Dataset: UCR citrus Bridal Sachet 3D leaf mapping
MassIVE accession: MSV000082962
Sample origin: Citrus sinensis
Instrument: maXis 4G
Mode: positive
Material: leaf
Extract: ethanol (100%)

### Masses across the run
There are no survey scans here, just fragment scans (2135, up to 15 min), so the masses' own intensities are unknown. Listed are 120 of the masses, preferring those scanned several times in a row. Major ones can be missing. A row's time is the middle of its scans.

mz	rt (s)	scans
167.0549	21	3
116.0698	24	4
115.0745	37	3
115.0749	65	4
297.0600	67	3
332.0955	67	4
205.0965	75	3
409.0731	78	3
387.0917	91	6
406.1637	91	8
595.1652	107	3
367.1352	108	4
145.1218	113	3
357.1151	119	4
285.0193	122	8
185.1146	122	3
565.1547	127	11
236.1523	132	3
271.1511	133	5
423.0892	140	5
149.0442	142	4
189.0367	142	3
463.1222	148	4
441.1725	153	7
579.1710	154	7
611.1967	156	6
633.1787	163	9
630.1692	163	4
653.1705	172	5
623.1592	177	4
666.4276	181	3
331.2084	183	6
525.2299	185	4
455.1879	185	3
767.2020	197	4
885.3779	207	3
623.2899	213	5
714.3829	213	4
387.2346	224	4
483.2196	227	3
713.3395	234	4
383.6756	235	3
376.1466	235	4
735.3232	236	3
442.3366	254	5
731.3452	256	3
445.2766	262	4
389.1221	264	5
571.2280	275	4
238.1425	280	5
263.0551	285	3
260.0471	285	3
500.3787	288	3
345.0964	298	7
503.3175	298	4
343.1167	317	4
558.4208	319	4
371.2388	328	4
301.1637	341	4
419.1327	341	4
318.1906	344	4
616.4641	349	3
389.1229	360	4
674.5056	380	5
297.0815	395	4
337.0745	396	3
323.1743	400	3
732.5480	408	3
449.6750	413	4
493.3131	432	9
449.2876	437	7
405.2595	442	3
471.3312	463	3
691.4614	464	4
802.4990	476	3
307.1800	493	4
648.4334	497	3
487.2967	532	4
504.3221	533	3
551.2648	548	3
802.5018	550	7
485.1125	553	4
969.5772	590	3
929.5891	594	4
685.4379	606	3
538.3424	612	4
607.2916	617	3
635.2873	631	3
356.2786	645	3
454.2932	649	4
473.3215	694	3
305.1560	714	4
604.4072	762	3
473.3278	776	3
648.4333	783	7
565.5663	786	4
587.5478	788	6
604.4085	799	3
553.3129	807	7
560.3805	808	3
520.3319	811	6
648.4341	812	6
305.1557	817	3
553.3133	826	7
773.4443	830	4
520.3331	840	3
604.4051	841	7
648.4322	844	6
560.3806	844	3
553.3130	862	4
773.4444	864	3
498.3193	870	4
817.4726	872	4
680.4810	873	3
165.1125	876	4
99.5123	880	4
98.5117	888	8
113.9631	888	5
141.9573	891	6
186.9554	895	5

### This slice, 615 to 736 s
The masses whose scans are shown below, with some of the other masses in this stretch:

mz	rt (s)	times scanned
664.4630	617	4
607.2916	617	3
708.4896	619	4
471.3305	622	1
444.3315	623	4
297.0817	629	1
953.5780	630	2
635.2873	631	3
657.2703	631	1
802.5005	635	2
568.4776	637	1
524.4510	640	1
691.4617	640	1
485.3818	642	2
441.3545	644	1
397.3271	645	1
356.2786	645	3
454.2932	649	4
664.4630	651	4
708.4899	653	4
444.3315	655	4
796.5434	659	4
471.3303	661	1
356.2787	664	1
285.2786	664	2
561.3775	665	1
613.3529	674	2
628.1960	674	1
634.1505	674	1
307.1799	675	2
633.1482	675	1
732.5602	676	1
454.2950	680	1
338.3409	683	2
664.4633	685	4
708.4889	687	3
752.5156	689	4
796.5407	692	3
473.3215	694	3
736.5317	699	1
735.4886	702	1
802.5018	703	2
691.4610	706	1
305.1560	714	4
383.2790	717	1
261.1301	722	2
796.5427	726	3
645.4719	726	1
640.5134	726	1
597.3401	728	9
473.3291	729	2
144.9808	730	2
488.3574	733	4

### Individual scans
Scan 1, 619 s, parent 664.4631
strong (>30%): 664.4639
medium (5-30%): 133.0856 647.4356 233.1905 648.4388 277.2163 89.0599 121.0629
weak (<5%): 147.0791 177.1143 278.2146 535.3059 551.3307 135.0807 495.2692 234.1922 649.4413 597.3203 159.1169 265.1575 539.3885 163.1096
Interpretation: Ion formula C34H66NO11+; adduct and structure open. (p = 0.99). Likely class: Benzene and substituted derivatives.
Peak assignments: m/z 89.0599 C4H9O2+; m/z 121.0629 C8H9O+; m/z 133.0856 C6H13O3+; m/z 135.0807 C9H11O+; m/z 147.0791 C10H11O+; m/z 159.1169 C12H15+; m/z 163.1096 C11H15O+; m/z 233.1905 C16H25O+; m/z 265.1575 C19H21O+; m/z 277.2163 C18H29O2+; m/z 535.3059 C26H47O11+; m/z 539.3885 C31H55O7+; m/z 647.4356 C34H63O11+; m/z 664.4639 precursor

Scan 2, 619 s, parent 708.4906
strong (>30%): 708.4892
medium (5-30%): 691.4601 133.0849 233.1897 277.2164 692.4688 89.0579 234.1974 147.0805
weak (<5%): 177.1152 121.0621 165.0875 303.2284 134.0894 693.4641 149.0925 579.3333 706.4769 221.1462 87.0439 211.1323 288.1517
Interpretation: Ion formula C36H70NO12+; adduct and structure open. (p = 0.98).
Peak assignments: m/z 87.0439 C4H7O2+; m/z 89.0579 C4H9O2+; m/z 133.0849 C6H13O3+; m/z 147.0805 C10H11O+; m/z 211.1323 C12H19O3+; m/z 233.1897 C16H25O+; m/z 277.2164 C18H29O2+; m/z 303.2284 C20H31O2+; m/z 579.3333 C28H51O12+; m/z 691.4601 C36H67O12+; m/z 708.4892 precursor

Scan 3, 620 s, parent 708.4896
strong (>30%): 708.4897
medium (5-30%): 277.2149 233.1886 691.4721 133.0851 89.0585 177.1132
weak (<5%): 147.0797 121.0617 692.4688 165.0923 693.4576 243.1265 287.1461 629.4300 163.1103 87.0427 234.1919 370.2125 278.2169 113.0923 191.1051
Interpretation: Likely formula C36H66O12 ([M+NH4]+, ion C36H70NO12+). (p = 0.92).
Peak assignments: m/z 87.0427 C4H7O2+; m/z 89.0585 C4H9O2+; m/z 133.0851 C6H13O3+; m/z 147.0797 C10H11O+; m/z 163.1103 C11H15O+; m/z 177.1132 C8H17O4+; m/z 191.1051 C12H15O2+; m/z 233.1886 C16H25O+; m/z 277.2149 C18H29O2+; m/z 287.1461 C14H23O6+; m/z 708.4897 precursor
Chance of each structure for C36H66O12 [M+NH4]+: 51% Octoxynol-11, CC(C)(C)CC(C)(C)c1ccc(OCCOCCOCCOCCOCCOCCOCCOCCOCCOCCOCCO)cc1; 11% CCCCCCCCc1ccc(OCCOCCOCCOCCOCCOCCOCCOCCOCCOCCOCCO)cc1; 38% not listed

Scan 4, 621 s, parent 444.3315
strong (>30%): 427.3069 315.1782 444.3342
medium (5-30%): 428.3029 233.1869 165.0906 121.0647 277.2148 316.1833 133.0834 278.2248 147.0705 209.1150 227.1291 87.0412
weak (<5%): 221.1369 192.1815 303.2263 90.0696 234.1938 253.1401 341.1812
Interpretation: Ion formula C24H46NO6+; adduct and structure open. (p = 1.00). Likely class: Benzene and substituted derivatives.
Peak assignments: m/z 121.0647 C8H9O+; m/z 165.0906 C10H13O2+; m/z 209.1150 C12H17O3+; m/z 233.1869 C16H25O+; m/z 315.1782 C16H27O6+; m/z 427.3069 C24H43O6+; m/z 428.3029 C23H42NO6+; m/z 444.3342 precursor

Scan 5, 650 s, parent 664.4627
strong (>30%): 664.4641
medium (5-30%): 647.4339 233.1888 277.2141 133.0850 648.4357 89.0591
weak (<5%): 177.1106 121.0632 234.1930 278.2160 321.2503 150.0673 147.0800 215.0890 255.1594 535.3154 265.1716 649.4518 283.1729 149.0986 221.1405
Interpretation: Ion formula C34H66NO11+; adduct and structure open. (p = 0.99). Likely class: Benzene and substituted derivatives.
Peak assignments: m/z 89.0591 C4H9O2+; m/z 121.0632 C8H9O+; m/z 133.0850 C6H13O3+; m/z 147.0800 C10H11O+; m/z 177.1106 C8H17O4+; m/z 215.0890 C10H15O5+; m/z 233.1888 C16H25O+; m/z 255.1594 C14H23O4+; m/z 277.2141 C18H29O2+; m/z 283.1729 C12H27O7+; m/z 647.4339 C34H63O11+; m/z 648.4357 C33H62NO11+; m/z 664.4641 precursor

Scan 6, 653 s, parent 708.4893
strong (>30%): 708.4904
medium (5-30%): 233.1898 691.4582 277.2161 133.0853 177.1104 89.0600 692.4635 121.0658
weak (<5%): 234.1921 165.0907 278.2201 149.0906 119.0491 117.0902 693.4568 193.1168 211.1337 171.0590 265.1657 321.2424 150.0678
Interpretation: Likely formula C36H66O12 ([M+NH4]+, ion C36H70NO12+). (p = 0.94).
Peak assignments: m/z 89.0600 C4H9O2+; m/z 117.0902 C6H13O2+; m/z 119.0491 C8H7O+; m/z 121.0658 C8H9O+; m/z 133.0853 C6H13O3+; m/z 165.0907 C10H13O2+; m/z 177.1104 C8H17O4+; m/z 211.1337 C12H19O3+; m/z 233.1898 C16H25O+; m/z 277.2161 C18H29O2+; m/z 321.2424 C20H33O3+; m/z 691.4582 C36H67O12+; m/z 708.4904 precursor
Chance of each structure for C36H66O12 [M+NH4]+: 51% Octoxynol-11, CC(C)(C)CC(C)(C)c1ccc(OCCOCCOCCOCCOCCOCCOCCOCCOCCOCCOCCO)cc1; 11% CCCCCCCCc1ccc(OCCOCCOCCOCCOCCOCCOCCOCCOCCOCCOCCO)cc1; 38% not listed

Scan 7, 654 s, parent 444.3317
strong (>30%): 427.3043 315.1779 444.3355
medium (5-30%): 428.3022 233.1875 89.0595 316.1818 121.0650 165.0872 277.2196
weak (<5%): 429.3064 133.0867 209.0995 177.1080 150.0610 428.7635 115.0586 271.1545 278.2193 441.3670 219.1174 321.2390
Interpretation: Ion formula C24H46NO6+; adduct and structure open. (p = 1.00). Likely class: Benzene and substituted derivatives.
Peak assignments: m/z 121.0650 C8H9O+; m/z 209.0995 C8H17O6+; m/z 233.1875 C16H25O+; m/z 315.1779 C16H27O6+; m/z 427.3043 C24H43O6+; m/z 428.3022 C23H42NO6+; m/z 444.3355 precursor

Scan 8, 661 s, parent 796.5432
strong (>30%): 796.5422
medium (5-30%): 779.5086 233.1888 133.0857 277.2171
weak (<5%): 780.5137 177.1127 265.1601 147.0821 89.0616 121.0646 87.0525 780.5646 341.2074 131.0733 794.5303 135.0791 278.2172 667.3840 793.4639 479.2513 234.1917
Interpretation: Ion formula C40H78NO14+; adduct and structure open. (p = 0.96).
Peak assignments: m/z 121.0646 C8H9O+; m/z 133.0857 C6H13O3+; m/z 135.0791 C9H11O+; m/z 177.1127 C8H17O4+; m/z 233.1888 C16H25O+; m/z 265.1601 C19H21O+; m/z 277.2171 C18H29O2+; m/z 341.2074 C22H29O3+; m/z 479.2513 C22H39O11+; m/z 667.3840 C32H59O14+; m/z 779.5086 C40H75O14+; m/z 796.5422 precursor

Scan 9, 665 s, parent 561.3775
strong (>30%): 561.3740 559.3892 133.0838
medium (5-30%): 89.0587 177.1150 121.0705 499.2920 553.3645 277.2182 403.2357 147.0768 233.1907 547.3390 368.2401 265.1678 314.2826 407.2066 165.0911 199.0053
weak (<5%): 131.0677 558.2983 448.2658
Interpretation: Tentative composition C30H55O9+. The selected precursor is its M+2 isotope peak.

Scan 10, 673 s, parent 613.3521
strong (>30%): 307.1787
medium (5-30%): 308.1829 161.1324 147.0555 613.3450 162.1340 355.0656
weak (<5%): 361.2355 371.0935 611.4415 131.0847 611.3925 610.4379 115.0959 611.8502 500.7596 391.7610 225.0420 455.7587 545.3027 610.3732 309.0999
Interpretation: Likely Fenazaquin, CC(C)(C)c1ccc(CCOc2ncnc3ccccc23)cc1 (C20H22N2O, [2M+H]+). (p = 0.77). Likely class: Diazanaphthalenes. Another ion of the same compound would help confirm this.
Peak assignments: m/z 147.0555 C8H7N2O+ (piece *Oc1ncnc2ccccc12); m/z 161.1324 C12H17+ (piece *CCc1ccc(C(C)(C)C)cc1); m/z 307.1787 C20H23N2O+; m/z 361.2355 C23H29N4+; m/z 613.3450 precursor

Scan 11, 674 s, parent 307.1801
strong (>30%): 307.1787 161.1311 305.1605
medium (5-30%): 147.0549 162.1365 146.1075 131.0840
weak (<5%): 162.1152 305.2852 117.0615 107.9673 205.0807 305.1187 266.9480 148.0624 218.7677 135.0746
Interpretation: Comes out with scan 10, and together they fit one molecule, C20H22N2O, as [2M+H]+ there and [M+H]+ here. The ion is then C20H23N2O+.
Peak assignments: m/z 131.0840 C10H11+; m/z 147.0549 C8H7N2O+; m/z 161.1311 C12H17+; m/z 307.1787 precursor

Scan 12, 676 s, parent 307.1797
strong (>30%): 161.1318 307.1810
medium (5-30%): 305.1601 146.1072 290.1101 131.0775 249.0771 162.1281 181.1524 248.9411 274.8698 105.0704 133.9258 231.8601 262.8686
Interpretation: Appears at about the same time as scan 10, and together they fit one molecule, C20H22N2O, as [2M+H]+ there and [M+H]+ here. The ion is then C20H23N2O+.
Peak assignments: m/z 105.0704 C8H9+; m/z 161.1318 C12H17+; m/z 162.1281 C11H16N+; m/z 307.1810 precursor

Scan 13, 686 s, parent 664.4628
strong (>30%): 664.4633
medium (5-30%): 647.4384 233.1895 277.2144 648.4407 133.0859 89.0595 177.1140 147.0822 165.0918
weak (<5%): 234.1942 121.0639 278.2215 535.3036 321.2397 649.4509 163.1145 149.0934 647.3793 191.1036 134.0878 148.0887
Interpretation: Ion formula C34H66NO11+; adduct and structure open. (p = 0.99). Likely class: Benzene and substituted derivatives.
Peak assignments: m/z 89.0595 C4H9O2+; m/z 121.0639 C8H9O+; m/z 133.0859 C6H13O3+; m/z 165.0918 C10H13O2+; m/z 233.1895 C16H25O+; m/z 277.2144 C18H29O2+; m/z 321.2397 C20H33O3+; m/z 647.4384 C34H63O11+; m/z 664.4633 precursor

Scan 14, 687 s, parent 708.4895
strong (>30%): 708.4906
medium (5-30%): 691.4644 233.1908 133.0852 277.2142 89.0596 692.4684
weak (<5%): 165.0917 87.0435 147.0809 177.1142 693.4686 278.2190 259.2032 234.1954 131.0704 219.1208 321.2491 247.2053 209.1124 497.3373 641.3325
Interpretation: Ion formula C36H70NO12+; adduct and structure open. (p = 0.98).
Peak assignments: m/z 87.0435 C4H7O2+; m/z 89.0596 C4H9O2+; m/z 131.0704 C6H11O3+; m/z 133.0852 C6H13O3+; m/z 147.0809 C10H11O+; m/z 165.0917 C10H13O2+; m/z 219.1208 C10H19O5+; m/z 233.1908 C16H25O+; m/z 247.2053 C17H27O+; m/z 259.2032 C18H27O+; m/z 277.2142 C18H29O2+; m/z 691.4644 C36H67O12+

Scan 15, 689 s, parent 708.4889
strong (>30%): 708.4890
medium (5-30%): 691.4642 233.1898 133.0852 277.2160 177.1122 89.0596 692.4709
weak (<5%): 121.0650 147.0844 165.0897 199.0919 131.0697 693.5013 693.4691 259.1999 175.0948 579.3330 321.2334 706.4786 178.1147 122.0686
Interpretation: Likely formula C36H66O12 ([M+NH4]+, ion C36H70NO12+). (p = 0.95).
Peak assignments: m/z 89.0596 C4H9O2+; m/z 121.0650 C8H9O+; m/z 131.0697 C6H11O3+; m/z 133.0852 C6H13O3+; m/z 165.0897 C10H13O2+; m/z 175.0948 C8H15O4+; m/z 177.1122 C8H17O4+; m/z 233.1898 C16H25O+; m/z 277.2160 C18H29O2+; m/z 579.3330 C28H51O12+; m/z 691.4642 C36H67O12+; m/z 708.4890 precursor
Chance of each structure for C36H66O12 [M+NH4]+: 51% Octoxynol-11, CC(C)(C)CC(C)(C)c1ccc(OCCOCCOCCOCCOCCOCCOCCOCCOCCOCCOCCO)cc1; 11% CCCCCCCCc1ccc(OCCOCCOCCOCCOCCOCCOCCOCCOCCOCCOCCO)cc1; 38% not listed

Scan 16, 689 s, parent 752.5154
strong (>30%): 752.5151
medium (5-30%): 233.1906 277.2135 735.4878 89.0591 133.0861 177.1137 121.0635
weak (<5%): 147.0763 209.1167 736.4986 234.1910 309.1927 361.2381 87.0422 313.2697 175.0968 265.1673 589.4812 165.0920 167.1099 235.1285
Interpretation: Ion formula C38H74NO13+; adduct and structure open. (p = 0.99).
Peak assignments: m/z 87.0422 C4H7O2+; m/z 89.0591 C4H9O2+; m/z 121.0635 C8H9O+; m/z 133.0861 C6H13O3+; m/z 165.0920 C10H13O2+; m/z 175.0968 C8H15O4+; m/z 209.1167 C12H17O3+; m/z 233.1906 C16H25O+; m/z 277.2135 C18H29O2+; m/z 313.2697 C19H37O3+; m/z 361.2381 C22H33O4+; m/z 589.4812 C37H65O5+; m/z 735.4878 C38H71O13+; m/z 752.5151 precursor

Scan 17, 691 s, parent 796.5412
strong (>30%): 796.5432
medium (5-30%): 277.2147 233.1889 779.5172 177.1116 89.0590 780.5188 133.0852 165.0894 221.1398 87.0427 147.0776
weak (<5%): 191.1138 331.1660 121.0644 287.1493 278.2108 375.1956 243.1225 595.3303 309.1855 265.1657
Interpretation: Ion formula C40H78NO14+; adduct and structure open. (p = 0.96).
Peak assignments: m/z 87.0427 C4H7O2+; m/z 89.0590 C4H9O2+; m/z 121.0644 C8H9O+; m/z 133.0852 C6H13O3+; m/z 165.0894 C10H13O2+; m/z 177.1116 C8H17O4+; m/z 233.1889 C16H25O+; m/z 243.1225 C12H19O5+; m/z 277.2147 C18H29O2+; m/z 278.2108 C17H28NO2+; m/z 287.1493 C14H23O6+; m/z 309.1855 C21H25O2+; m/z 331.1660 C23H23O2+; m/z 375.1956 C25H27O3+; m/z 595.3303 C28H51O13+; m/z 779.5172 C40H75O14+; m/z 796.5432 precursor

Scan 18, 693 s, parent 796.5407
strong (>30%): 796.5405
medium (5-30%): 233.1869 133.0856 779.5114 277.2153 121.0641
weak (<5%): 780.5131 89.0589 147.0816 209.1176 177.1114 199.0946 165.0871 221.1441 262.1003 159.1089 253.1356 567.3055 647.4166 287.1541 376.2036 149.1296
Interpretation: Ion formula C40H78NO14+; adduct and structure open. (p = 0.96).
Peak assignments: m/z 89.0589 C4H9O2+; m/z 121.0641 C8H9O+; m/z 133.0856 C6H13O3+; m/z 177.1114 C8H17O4+; m/z 199.0946 C10H15O4+; m/z 209.1176 C12H17O3+; m/z 233.1869 C16H25O+; m/z 277.2153 C18H29O2+; m/z 376.2036 C28H26N+; m/z 647.4166 C30H63O14+; m/z 779.5114 C40H75O14+; m/z 796.5405 precursor

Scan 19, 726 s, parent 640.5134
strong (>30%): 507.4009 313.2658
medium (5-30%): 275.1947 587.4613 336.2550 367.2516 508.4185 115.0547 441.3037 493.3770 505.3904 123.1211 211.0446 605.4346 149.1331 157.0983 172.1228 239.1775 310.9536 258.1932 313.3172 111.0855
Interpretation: Tentative composition C37H70NO7+. (p = 0.69).
Peak assignments: m/z 115.0547 C9H7+; m/z 149.1331 C11H17+; m/z 239.1775 C18H23+; m/z 336.2550 C20H34NO3+; m/z 507.4009 C31H55O5+; m/z 508.4185 C27H58NO7+; m/z 587.4613 C37H63O5+
Chance of each structure for C37H66O7 [M+NH4]+: 10% Bullatacin, CCCCCCCCCCC(O)C1CCC(C2CCC(C(O)CCCCCCCCCCC(O)CC3=CC(C)OC3=O)O2)O1; 7% Bullatacinone, CCCCCCCCCCC(O)C1CCC(C2CCC(C(O)CCCCCCCCCCC3CC(CC(C)=O)C(=O)O3)O2)O1; 5% Squamocin, CCCCCCC(O)CCCC(O)C1CCC(C2CCC(C(O)CCCCCCCCCCCCC3=CC(C)OC3=O)O2)O1; 3% CCCCCCCCCCCCC(O)C1CCC(C(O)CCCCCCC(=O)CCCCCC(O)CC2=CC(C)OC2=O)O1; 75% not listed

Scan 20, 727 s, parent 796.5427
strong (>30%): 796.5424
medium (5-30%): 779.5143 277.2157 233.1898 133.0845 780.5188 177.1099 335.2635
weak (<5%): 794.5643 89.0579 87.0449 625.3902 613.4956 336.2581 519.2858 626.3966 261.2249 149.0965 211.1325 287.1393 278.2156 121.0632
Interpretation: Ion formula C40H78NO14+; adduct and structure open. (p = 0.96).
Peak assignments: m/z 87.0449 C4H7O2+; m/z 89.0579 C4H9O2+; m/z 121.0632 C8H9O+; m/z 133.0845 C6H13O3+; m/z 149.0965 C10H13O+; m/z 177.1099 C8H17O4+; m/z 211.1325 C12H19O3+; m/z 233.1898 C16H25O+; m/z 277.2157 C18H29O2+; m/z 287.1393 C21H19O+; m/z 613.4956 C36H69O7+; m/z 779.5143 C40H75O14+; m/z 796.5424 precursor

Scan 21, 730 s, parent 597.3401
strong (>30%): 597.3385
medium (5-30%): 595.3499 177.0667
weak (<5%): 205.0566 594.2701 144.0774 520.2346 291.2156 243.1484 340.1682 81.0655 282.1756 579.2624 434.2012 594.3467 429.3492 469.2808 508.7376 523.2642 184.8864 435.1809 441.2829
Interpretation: Tentative composition C30H54KO9+. Another ion of the same compound would help confirm this.

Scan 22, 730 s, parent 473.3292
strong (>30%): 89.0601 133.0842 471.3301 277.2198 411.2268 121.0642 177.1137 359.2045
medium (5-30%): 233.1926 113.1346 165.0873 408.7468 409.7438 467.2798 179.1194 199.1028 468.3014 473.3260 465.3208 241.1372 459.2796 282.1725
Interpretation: Tentative composition C29H45O5+. This scan alone may not settle the call. Some main peaks are unassigned, so the spectrum may be mixed.

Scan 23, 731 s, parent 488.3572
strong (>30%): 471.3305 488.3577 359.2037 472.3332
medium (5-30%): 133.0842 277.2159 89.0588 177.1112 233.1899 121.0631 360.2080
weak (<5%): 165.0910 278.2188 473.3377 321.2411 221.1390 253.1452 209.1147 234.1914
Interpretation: Likely CC(C)(C)CC(C)(C)c1ccc(OCCOCCOCCOCCOCCOCCO)cc1 (C26H46O7, [M+NH4]+). (p = 0.76). Likely class: Benzene and substituted derivatives.
Peak assignments: m/z 121.0631 C8H9O+; m/z 233.1899 C16H25O+ (piece *CCOc1ccc(C(C)(C)CC(C)(C)C)cc1); m/z 359.2037 C18H31O7+ (piece *c1ccc(OCCOCCOCCOCCOCCOCCO)cc1); m/z 471.3305 C26H47O7+; m/z 488.3577 precursor
Chance of each structure for C26H46O7 [M+NH4]+: 76% CC(C)(C)CC(C)(C)c1ccc(OCCOCCOCCOCCOCCOCCO)cc1; 24% not listed

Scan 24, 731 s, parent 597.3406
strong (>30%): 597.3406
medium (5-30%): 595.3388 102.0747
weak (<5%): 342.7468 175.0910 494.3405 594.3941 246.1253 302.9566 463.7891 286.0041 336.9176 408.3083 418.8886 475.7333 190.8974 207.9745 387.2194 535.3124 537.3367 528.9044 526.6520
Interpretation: Ion formula C30H54KO9+; adduct and structure open. Another ion of the same compound would help confirm this.

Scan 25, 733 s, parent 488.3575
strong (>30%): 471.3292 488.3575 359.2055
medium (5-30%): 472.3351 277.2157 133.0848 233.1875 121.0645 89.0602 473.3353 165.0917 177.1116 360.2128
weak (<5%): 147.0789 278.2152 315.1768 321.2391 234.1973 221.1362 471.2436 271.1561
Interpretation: Likely CC(C)(C)CC(C)(C)c1ccc(OCCOCCOCCOCCOCCOCCO)cc1 (C26H46O7, [M+NH4]+). (p = 0.77). Likely class: Benzene and substituted derivatives.
Peak assignments: m/z 121.0645 C8H9O+; m/z 147.0789 C10H11O+; m/z 165.0917 C10H13O2+; m/z 233.1875 C16H25O+ (piece *CCOc1ccc(C(C)(C)CC(C)(C)C)cc1); m/z 359.2055 C18H31O7+ (piece *c1ccc(OCCOCCOCCOCCOCCOCCO)cc1); m/z 471.3292 C26H47O7+; m/z 488.3575 precursor
Chance of each structure for C26H46O7 [M+NH4]+: 77% CC(C)(C)CC(C)(C)c1ccc(OCCOCCOCCOCCOCCOCCO)cc1; 23% not listed

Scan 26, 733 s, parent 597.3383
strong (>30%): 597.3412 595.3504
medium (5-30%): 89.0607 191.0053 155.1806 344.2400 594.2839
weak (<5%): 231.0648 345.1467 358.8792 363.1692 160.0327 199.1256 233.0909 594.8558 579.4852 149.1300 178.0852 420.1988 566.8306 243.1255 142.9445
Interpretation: Ion formula C30H54KO9+; adduct and structure open. Another ion of the same compound would help confirm this.

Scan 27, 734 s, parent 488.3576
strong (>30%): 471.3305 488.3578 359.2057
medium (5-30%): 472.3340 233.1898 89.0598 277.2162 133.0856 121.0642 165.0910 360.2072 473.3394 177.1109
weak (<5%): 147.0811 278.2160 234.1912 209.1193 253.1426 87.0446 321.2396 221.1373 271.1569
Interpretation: Likely CC(C)(C)CC(C)(C)c1ccc(OCCOCCOCCOCCOCCOCCO)cc1 (C26H46O7, [M+NH4]+). (p = 0.76). Likely class: Benzene and substituted derivatives.
Peak assignments: m/z 121.0642 C8H9O+; m/z 147.0811 C10H11O+; m/z 165.0910 C10H13O2+; m/z 233.1898 C16H25O+ (piece *CCOc1ccc(C(C)(C)CC(C)(C)C)cc1); m/z 359.2057 C18H31O7+ (piece *c1ccc(OCCOCCOCCOCCOCCOCCO)cc1); m/z 471.3305 C26H47O7+; m/z 488.3578 precursor
Chance of each structure for C26H46O7 [M+NH4]+: 76% CC(C)(C)CC(C)(C)c1ccc(OCCOCCOCCOCCOCCOCCO)cc1; 24% not listed

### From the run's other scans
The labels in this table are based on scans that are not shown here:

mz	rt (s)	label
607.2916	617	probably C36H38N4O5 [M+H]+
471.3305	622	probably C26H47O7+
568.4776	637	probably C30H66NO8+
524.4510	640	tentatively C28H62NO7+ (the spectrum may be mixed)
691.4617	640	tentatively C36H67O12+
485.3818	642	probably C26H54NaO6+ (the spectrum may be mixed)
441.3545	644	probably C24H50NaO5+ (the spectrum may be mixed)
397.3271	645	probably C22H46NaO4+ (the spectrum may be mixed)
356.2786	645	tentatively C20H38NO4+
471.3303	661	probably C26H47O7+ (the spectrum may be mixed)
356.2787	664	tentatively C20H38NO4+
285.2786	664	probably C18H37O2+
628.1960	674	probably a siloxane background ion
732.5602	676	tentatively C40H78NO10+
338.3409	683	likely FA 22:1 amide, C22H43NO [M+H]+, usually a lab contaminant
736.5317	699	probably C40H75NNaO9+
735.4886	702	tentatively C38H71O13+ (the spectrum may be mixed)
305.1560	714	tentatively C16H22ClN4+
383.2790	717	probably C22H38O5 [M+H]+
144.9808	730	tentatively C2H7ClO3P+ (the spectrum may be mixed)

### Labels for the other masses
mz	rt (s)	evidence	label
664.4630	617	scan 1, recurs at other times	C34H66NO11+ (perhaps background, or a peak's tail)
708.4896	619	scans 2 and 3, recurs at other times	probably C36H66O12 [M+NH4]+ (perhaps background, or a peak's tail)
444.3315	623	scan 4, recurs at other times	C24H46NO6+ (perhaps background, or a peak's tail)
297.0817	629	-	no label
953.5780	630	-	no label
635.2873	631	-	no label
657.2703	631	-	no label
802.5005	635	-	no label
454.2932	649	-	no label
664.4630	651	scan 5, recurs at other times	C34H66NO11+ (perhaps background, or a peak's tail)
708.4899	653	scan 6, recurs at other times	probably C36H66O12 [M+NH4]+ (perhaps background, or a peak's tail)
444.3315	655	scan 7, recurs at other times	C24H46NO6+ (perhaps background, or a peak's tail)
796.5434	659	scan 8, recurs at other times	C40H78NO14+ (perhaps background, or a peak's tail)
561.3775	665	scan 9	perhaps an isotope peak of C30H55O9+
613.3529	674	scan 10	likely Fenazaquin, C20H22N2O [2M+H]+
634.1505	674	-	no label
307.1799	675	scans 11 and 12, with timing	probably [M+H]+ of the molecule that gives 613.3529 (likely Fenazaquin)
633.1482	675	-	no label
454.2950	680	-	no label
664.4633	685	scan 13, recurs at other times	C34H66NO11+ (perhaps background, or a peak's tail)
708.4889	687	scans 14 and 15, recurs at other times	probably C36H66O12 [M+NH4]+ (perhaps background, or a peak's tail)
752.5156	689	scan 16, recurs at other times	C38H74NO13+ (perhaps background, or a peak's tail)
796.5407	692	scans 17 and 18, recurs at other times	C40H78NO14+ (perhaps background, or a peak's tail)
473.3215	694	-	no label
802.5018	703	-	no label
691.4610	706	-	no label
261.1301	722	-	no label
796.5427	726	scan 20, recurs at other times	C40H78NO14+ (perhaps background, or a peak's tail)
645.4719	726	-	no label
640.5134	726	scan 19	tentatively C37H70NO7+
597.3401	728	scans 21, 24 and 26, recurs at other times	tentatively C30H54KO9+ (perhaps background, or a peak's tail)
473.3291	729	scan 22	tentatively C29H45O5+ (the spectrum may be mixed)
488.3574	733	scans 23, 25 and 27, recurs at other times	likely CC(C)(C)CC(C)(C)c1ccc(OCCOCCOCCOCCOCCOCCO)cc1, C26H46O7 [M+NH4]+, usually a lab contaminant (perhaps background, or a peak's tail)

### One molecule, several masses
- At 674 s, 2 masses probably come from one molecule, likely Fenazaquin (C20H22N2O): 613.3529 [2M+H]+ and 307.1799 [M+H]+.